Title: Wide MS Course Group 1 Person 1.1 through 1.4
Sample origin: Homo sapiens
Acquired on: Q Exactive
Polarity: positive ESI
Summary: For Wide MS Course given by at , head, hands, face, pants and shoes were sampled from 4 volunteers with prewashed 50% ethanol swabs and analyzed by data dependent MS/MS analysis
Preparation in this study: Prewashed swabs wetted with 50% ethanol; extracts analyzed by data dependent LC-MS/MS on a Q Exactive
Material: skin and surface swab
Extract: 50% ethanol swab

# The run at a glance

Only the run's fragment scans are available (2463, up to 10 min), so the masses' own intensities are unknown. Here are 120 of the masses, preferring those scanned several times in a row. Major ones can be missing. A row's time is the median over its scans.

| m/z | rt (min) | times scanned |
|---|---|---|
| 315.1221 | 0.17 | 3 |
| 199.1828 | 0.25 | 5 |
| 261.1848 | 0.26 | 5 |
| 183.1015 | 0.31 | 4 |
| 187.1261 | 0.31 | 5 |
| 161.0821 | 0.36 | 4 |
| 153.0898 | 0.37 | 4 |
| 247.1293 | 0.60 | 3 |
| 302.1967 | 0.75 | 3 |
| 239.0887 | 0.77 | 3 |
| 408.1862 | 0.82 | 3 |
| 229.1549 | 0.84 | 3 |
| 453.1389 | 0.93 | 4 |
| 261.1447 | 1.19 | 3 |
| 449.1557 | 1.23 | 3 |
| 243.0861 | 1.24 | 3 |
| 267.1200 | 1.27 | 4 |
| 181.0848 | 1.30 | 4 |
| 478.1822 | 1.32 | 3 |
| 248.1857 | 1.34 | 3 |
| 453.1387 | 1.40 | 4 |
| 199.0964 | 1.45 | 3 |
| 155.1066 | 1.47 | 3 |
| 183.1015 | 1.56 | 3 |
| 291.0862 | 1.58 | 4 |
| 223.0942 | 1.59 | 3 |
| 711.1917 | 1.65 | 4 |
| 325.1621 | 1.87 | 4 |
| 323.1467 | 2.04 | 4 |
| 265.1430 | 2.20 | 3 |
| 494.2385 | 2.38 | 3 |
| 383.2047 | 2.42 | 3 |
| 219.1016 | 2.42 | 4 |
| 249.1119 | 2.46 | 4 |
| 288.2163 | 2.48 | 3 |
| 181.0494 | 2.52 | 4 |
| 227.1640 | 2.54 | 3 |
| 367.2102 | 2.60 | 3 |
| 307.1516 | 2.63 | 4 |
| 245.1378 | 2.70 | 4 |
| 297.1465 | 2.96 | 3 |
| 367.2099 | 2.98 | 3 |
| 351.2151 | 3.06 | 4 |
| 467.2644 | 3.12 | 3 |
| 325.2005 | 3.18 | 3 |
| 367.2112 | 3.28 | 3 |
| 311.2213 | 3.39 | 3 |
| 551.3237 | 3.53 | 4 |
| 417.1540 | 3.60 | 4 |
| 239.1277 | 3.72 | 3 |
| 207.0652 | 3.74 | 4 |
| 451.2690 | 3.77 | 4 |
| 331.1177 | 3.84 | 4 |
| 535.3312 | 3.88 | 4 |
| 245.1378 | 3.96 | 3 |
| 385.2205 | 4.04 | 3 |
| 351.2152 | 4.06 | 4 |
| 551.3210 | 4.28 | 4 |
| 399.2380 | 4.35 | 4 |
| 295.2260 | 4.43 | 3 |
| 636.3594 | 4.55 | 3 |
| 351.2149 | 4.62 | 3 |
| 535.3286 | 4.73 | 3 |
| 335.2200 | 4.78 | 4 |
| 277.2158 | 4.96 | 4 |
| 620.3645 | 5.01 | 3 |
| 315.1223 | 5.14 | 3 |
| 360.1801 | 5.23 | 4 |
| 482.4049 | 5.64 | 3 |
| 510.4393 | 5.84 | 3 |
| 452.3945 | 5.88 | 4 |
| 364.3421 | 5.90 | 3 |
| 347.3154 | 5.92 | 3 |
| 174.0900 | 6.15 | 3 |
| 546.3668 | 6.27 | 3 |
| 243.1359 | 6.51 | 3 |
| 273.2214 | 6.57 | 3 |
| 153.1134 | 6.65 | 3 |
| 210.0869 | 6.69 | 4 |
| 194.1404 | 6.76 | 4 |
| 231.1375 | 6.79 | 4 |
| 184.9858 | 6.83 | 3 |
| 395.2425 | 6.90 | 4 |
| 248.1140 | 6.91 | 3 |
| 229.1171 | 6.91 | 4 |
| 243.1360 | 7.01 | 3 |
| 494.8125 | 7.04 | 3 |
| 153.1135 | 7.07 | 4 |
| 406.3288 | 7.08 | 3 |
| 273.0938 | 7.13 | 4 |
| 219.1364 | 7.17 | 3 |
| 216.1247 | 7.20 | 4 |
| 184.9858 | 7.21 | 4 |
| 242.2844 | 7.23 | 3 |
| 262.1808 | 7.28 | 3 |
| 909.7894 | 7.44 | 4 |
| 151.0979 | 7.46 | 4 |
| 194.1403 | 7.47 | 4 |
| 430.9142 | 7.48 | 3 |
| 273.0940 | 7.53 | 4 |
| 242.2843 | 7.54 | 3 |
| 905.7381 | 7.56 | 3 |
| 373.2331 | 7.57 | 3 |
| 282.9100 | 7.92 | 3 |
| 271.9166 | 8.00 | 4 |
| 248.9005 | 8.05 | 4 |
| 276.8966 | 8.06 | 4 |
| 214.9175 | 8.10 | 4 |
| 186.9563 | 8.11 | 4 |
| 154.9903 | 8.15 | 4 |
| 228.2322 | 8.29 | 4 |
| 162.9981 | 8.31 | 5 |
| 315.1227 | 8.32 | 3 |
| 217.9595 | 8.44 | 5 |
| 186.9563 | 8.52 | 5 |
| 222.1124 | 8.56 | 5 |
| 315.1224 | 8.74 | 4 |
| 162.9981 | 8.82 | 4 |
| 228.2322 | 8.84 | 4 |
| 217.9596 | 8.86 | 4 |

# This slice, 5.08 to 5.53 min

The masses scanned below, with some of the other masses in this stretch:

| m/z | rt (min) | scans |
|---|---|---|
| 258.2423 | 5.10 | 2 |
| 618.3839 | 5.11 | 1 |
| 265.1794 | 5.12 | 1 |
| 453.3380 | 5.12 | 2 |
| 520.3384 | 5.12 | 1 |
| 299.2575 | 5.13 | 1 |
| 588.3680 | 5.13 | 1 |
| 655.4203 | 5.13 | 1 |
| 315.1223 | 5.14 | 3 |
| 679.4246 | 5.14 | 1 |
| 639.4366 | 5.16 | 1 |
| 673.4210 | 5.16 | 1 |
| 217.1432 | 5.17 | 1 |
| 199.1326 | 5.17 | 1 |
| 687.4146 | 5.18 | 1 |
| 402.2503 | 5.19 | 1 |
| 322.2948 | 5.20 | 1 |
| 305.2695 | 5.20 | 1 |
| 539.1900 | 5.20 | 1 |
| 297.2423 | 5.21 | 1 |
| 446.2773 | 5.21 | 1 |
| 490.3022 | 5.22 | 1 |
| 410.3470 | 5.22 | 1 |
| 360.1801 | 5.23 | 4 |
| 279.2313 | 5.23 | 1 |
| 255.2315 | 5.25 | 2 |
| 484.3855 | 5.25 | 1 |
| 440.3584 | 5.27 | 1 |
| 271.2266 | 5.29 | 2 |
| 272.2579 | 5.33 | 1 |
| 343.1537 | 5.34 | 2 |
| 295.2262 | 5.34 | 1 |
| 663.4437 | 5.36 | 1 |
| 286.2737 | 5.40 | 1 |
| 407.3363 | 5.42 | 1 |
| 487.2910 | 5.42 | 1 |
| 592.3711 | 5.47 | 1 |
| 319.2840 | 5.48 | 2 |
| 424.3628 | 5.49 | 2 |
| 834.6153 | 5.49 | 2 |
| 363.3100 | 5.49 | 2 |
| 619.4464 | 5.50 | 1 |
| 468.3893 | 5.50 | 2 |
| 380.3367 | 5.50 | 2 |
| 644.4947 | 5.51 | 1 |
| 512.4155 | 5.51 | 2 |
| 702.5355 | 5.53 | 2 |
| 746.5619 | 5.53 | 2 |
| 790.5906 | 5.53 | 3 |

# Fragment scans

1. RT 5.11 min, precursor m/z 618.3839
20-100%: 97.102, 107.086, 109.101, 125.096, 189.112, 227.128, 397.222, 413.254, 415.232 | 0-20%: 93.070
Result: Tentative composition C31H56NO11+.
Peak formulas, by exact mass: m/z 93.070 C7H9+; m/z 97.102 C7H13+; m/z 107.086 C8H11+; m/z 109.101 C8H13+; m/z 189.112 C9H17O4+; m/z 227.128 C12H19O4+; m/z 397.222 C21H33O7+; m/z 413.254 C22H37O7+; m/z 415.232 C21H35O8+

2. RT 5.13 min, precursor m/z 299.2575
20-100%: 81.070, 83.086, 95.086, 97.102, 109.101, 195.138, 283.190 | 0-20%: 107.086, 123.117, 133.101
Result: Likely formula C18H34O3 ([M+H]+, ion C18H35O3+).
Peak formulas, by exact mass: m/z 81.070 C6H9+; m/z 83.086 C6H11+; m/z 95.086 C7H11+; m/z 97.102 C7H13+; m/z 107.086 C8H11+; m/z 109.101 C8H13+ (C10H22O3 lost); m/z 123.117 C9H15+ (C9H20O3 lost); m/z 133.101 C10H13+

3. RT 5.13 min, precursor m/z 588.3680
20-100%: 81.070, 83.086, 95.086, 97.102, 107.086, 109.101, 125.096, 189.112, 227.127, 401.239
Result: Low-mass fragments fit 109.101 C8H13+, 107.086 C8H11+, 97.102 C7H13+, 95.086 C7H11+, 83.086 C6H11+, 81.070 C6H9+.

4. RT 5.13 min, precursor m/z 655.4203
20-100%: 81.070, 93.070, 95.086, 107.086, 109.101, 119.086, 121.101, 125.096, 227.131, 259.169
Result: Candidate ion formulas, none certain: C39H59O8+ 0.52. The first would be C39H58O8 as [M+H]+. Under C39H59O8+: fragment formulas: 259.169 C17H23O2+, 121.101 C9H13+, 119.086 C9H11+, 109.101 C8H13+, 107.086 C8H11+, 95.086 C7H11+, 93.070 C7H9+, 81.070 C6H9+. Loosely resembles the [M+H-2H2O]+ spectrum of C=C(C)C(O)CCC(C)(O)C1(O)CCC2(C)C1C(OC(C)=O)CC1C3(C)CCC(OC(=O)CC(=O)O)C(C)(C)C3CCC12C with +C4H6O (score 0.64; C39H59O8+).

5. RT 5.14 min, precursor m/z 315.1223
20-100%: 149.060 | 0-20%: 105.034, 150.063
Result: Tentatively Diethylene glycol dibenzoate, O=C(OCCOCCOC(=O)c1ccccc1)c1ccccc1 (C18H18O5, [M+H]+).
Peak formulas, by exact mass: m/z 105.034 C7H5O+; m/z 149.060 C9H9O2+ (C9H10O3 lost)
Possible structures for C18H18O5 [M+H]+ (probability): 0.52 Diethylene glycol dibenzoate, O=C(OCCOCCOC(=O)c1ccccc1)c1ccccc1; 0.48 other

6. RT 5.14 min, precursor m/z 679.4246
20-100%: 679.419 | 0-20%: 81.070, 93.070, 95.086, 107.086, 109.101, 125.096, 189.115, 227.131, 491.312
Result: Low-mass fragments fit 109.101 C8H13+, 107.086 C8H11+, 95.086 C7H11+, 93.070 C7H9+, 81.070 C6H9+.

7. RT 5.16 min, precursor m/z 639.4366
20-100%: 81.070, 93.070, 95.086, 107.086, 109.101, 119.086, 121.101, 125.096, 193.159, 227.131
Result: Low-mass fragments fit 121.101 C9H13+, 119.086 C9H11+, 109.101 C8H13+, 107.086 C8H11+, 95.086 C7H11+, 93.070 C7H9+, 81.070 C6H9+. Candidate ion formulas, none certain: C38H59N2O6+ 0.40.

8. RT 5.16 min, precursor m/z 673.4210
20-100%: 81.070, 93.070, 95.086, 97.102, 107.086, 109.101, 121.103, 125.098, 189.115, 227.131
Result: Low-mass fragments fit 109.101 C8H13+, 107.086 C8H11+, 97.102 C7H13+, 95.086 C7H11+, 93.070 C7H9+, 81.070 C6H9+.

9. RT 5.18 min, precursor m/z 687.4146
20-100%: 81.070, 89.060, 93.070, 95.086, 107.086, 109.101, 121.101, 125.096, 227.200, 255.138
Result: Low-mass fragments fit 121.101 C9H13+, 109.101 C8H13+, 107.086 C8H11+, 95.086 C7H11+, 93.070 C7H9+, 89.060 C4H9O2+, 81.070 C6H9+.

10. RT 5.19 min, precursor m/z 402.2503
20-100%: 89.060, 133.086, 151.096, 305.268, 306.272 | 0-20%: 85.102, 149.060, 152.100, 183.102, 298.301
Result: Likely formula C17H36O7S ([M+NH4]+, ion C17H40NO7S+).
Peak formulas, by exact mass: m/z 85.102 C6H13+; m/z 89.060 C4H9O2+; m/z 133.086 C6H13O3+; m/z 149.060 C9H9O2+; m/z 151.096 C6H15O4+; m/z 183.102 C10H15O3+; m/z 305.268 C17H37O4+ (H3NO3S lost)
Possible structures for C17H36O7S [M+NH4]+ (probability): 0.38 2-[2-(2-undecoxyethoxy)ethoxy]ethyl hydrogen sulfate, CCCCCCCCCCCOCCOCCOCCOS(=O)(=O)O; 0.62 other

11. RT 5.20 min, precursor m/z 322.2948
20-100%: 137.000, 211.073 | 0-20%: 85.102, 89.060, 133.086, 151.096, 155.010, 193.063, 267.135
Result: Ion formula C17H40NO4+; adduct and structure open. Some main peaks are unassigned, so the spectrum may be mixed.

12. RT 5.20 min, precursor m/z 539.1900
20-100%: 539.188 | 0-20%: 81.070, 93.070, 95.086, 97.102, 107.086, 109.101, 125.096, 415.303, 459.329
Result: Tentative composition C27H32NaO10+. Another ion of the same compound would help confirm this.
Peak formulas, by exact mass: m/z 81.070 C6H9+; m/z 93.070 C7H9+; m/z 95.086 C7H11+; m/z 97.102 C7H13+; m/z 107.086 C8H11+; m/z 109.101 C8H13+; m/z 539.188 precursor

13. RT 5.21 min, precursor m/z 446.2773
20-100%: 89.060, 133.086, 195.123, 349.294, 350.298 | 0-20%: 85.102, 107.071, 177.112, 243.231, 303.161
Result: Tentatively CCCCCCCCCCCOCCOCCOCCOCCOS(=O)(=O)O or a related isomer (C19H40O8S, [M+NH4]+). Class: Organic sulfuric acids and derivatives.
Peak formulas, by exact mass: m/z 85.102 C6H13+; m/z 89.060 C4H9O2+; m/z 107.071 C4H11O3+; m/z 133.086 C6H13O3+; m/z 177.112 C8H17O4+; m/z 195.123 C8H19O5+; m/z 243.231 C15H31O2+; m/z 349.294 C19H41O5+ (H3NO3S lost)

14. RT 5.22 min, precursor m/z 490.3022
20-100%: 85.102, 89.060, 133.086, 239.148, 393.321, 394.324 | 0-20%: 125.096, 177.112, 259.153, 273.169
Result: Low-mass fragments fit 133.086 C6H13O3+, 89.060 C4H9O2+, 85.102 C6H13+.

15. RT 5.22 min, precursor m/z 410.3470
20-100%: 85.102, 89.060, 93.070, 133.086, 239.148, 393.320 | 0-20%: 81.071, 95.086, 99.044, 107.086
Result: Tentative composition C21H48NO6+.
Peak formulas, by exact mass: m/z 81.071 C6H9+; m/z 85.102 C6H13+; m/z 93.070 C7H9+; m/z 95.086 C7H11+; m/z 99.044 C5H7O2+; m/z 107.086 C8H11+; m/z 239.148 C10H23O6+ (C11H25N lost); m/z 393.320 C21H45O6+ (NH3 lost)
Possible structures for C21H44O6 [M+NH4]+ (probability): 0.21 2-[2-[2-[2-(2-undecoxyethoxy)ethoxy]ethoxy]ethoxy]ethanol, CCCCCCCCCCCOCCOCCOCCOCCOCCO; 0.79 other

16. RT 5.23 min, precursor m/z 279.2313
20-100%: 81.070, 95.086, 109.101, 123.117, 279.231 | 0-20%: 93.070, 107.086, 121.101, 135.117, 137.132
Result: Likely the lipid FA 18:3 (C18H30O2, [M+H]+).
Peak formulas, by exact mass: m/z 81.070 C6H9+ (C12H22O2 lost); m/z 93.070 C7H9+ (C11H22O2 lost); m/z 95.086 C7H11+ (C11H20O2 lost); m/z 107.086 C8H11+ (C10H20O2 lost); m/z 109.101 C8H13+ (C10H18O2 lost); m/z 121.101 C9H13+ (C9H18O2 lost); m/z 123.117 C9H15+ (C9H16O2 lost); m/z 135.117 C10H15+ (C8H16O2 lost); m/z 137.132 C10H17+ (C8H14O2 lost); m/z 279.231 precursor

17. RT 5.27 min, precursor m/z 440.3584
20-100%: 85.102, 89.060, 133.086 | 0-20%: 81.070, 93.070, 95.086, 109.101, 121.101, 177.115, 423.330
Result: Tentative composition C22H50NO7+.
Peak formulas, by exact mass: m/z 81.070 C6H9+; m/z 85.102 C6H13+; m/z 89.060 C4H9O2+; m/z 93.070 C7H9+; m/z 95.086 C7H11+; m/z 109.101 C8H13+; m/z 121.101 C9H13+; m/z 133.086 C6H13O3+; m/z 177.115 C11H15NO+•
Possible structures for C22H46O7 [M+NH4]+ (probability): 0.21 CCCCCCCCCCOCCOCCOCCOCCOCCOCCO; 0.79 other

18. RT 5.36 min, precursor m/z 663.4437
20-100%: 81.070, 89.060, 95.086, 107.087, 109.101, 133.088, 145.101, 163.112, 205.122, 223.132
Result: Low-mass fragments fit 163.112 C11H15O+, 145.101 C11H13+, 109.101 C8H13+, 95.086 C7H11+, 89.060 C4H9O2+, 81.070 C6H9+.

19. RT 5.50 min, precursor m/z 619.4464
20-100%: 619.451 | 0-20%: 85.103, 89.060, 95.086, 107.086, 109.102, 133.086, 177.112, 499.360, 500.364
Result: Low-mass fragments fit 133.086 C6H13O3+, 109.102 C8H13+, 107.086 C8H11+, 95.086 C7H11+, 89.060 C4H9O2+.

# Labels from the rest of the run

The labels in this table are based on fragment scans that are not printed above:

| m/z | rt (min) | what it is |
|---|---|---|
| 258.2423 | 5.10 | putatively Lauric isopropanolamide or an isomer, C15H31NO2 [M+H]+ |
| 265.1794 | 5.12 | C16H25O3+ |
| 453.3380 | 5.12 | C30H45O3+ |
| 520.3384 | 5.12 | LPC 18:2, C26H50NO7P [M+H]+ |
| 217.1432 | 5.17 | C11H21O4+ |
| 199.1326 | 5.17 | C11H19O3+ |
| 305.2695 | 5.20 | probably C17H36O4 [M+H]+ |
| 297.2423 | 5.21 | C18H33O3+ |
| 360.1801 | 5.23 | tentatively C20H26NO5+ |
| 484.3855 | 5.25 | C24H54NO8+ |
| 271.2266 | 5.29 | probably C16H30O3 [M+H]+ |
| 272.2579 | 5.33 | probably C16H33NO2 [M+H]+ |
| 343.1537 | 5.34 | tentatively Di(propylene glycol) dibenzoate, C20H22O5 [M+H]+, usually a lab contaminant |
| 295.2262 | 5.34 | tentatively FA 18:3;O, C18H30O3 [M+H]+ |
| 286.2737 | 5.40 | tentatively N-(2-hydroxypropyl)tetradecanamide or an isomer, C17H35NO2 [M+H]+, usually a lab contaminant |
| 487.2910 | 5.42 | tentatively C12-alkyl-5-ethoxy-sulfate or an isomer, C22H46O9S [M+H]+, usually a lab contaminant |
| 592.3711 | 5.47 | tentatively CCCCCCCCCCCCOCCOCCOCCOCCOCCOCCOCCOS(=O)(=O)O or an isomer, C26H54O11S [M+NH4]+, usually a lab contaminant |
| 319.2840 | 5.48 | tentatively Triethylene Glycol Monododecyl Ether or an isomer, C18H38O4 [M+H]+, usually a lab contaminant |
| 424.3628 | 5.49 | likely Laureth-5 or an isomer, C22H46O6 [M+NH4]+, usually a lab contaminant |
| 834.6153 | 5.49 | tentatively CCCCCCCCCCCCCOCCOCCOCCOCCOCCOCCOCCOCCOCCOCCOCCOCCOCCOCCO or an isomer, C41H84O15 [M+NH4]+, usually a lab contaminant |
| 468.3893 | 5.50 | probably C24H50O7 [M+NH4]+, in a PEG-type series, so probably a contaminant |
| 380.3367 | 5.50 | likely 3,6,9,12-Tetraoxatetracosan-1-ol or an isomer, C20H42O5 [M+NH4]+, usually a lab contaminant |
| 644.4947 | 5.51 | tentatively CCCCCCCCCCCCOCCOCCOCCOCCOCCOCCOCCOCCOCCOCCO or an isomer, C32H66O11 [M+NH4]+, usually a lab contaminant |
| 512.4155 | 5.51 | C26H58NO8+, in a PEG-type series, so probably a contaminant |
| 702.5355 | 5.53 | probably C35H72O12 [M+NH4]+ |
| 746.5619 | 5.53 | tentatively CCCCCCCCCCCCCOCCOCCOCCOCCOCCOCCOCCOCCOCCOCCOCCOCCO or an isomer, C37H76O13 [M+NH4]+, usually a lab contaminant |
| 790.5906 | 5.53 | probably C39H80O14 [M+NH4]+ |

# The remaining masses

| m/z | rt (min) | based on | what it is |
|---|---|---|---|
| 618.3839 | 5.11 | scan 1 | tentatively C31H56NO11+ |
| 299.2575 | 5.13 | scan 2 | probably C18H34O3 [M+H]+ |
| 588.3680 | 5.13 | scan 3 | unlabelled |
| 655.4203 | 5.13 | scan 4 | unlabelled |
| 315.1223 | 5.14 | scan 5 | tentatively Diethylene glycol dibenzoate, C18H18O5 [M+H]+, usually a lab contaminant |
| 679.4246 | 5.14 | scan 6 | unlabelled |
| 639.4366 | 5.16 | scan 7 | unlabelled |
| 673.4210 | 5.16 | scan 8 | unlabelled |
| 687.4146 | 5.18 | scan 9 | unlabelled |
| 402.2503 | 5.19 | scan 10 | probably C17H36O7S [M+NH4]+ |
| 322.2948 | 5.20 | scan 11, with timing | probably [M+NH4]+ of the molecule that gives 305.2695 (C17H36O4) |
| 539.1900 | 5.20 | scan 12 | tentatively C27H32NaO10+ |
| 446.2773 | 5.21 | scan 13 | tentatively CCCCCCCCCCCOCCOCCOCCOCCOS(=O)(=O)O or an isomer, C19H40O8S [M+NH4]+, usually a lab contaminant |
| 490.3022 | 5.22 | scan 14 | unlabelled |
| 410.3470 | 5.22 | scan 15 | tentatively C21H48NO6+ |
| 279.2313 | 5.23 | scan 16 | likely FA 18:3, C18H30O2 [M+H]+ |
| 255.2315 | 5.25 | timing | probably [M+H-NH3]+ of the molecule that gives 272.2579 (C16H33NO2) |
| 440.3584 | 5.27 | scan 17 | tentatively C22H50NO7+ |
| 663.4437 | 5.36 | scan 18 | unlabelled |
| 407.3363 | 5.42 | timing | probably [M+H]+ of the molecule that gives 424.3628 (likely Laureth-5 or an isomer), usually a lab contaminant |
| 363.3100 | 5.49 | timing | probably [M+H]+ of the molecule that gives 380.3367 (likely 3,6,9,12-Tetraoxatetracosan-1-ol or an isomer), usually a lab contaminant |
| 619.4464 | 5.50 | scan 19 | unlabelled |

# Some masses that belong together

- At 5.20 min, 2 masses probably come from one molecule, C17H36O4: 305.2695 [M+H]+ and 322.2948 [M+NH4]+.
- At 5.33 min, 2 masses probably come from one molecule, C16H33NO2: 272.2579 [M+H]+ and 255.2315 [M+H-NH3]+.
- At 5.49 min, 2 masses probably come from one molecule, likely Laureth-5 or an isomer (C22H46O6), usually a lab contaminant: 424.3628 [M+NH4]+ and 407.3363 [M+H]+.
- At 5.50 min, 2 masses probably come from one molecule, likely 3,6,9,12-Tetraoxatetracosan-1-ol or an isomer (C20H42O5), usually a lab contaminant: 380.3367 [M+NH4]+ and 363.3100 [M+H]+.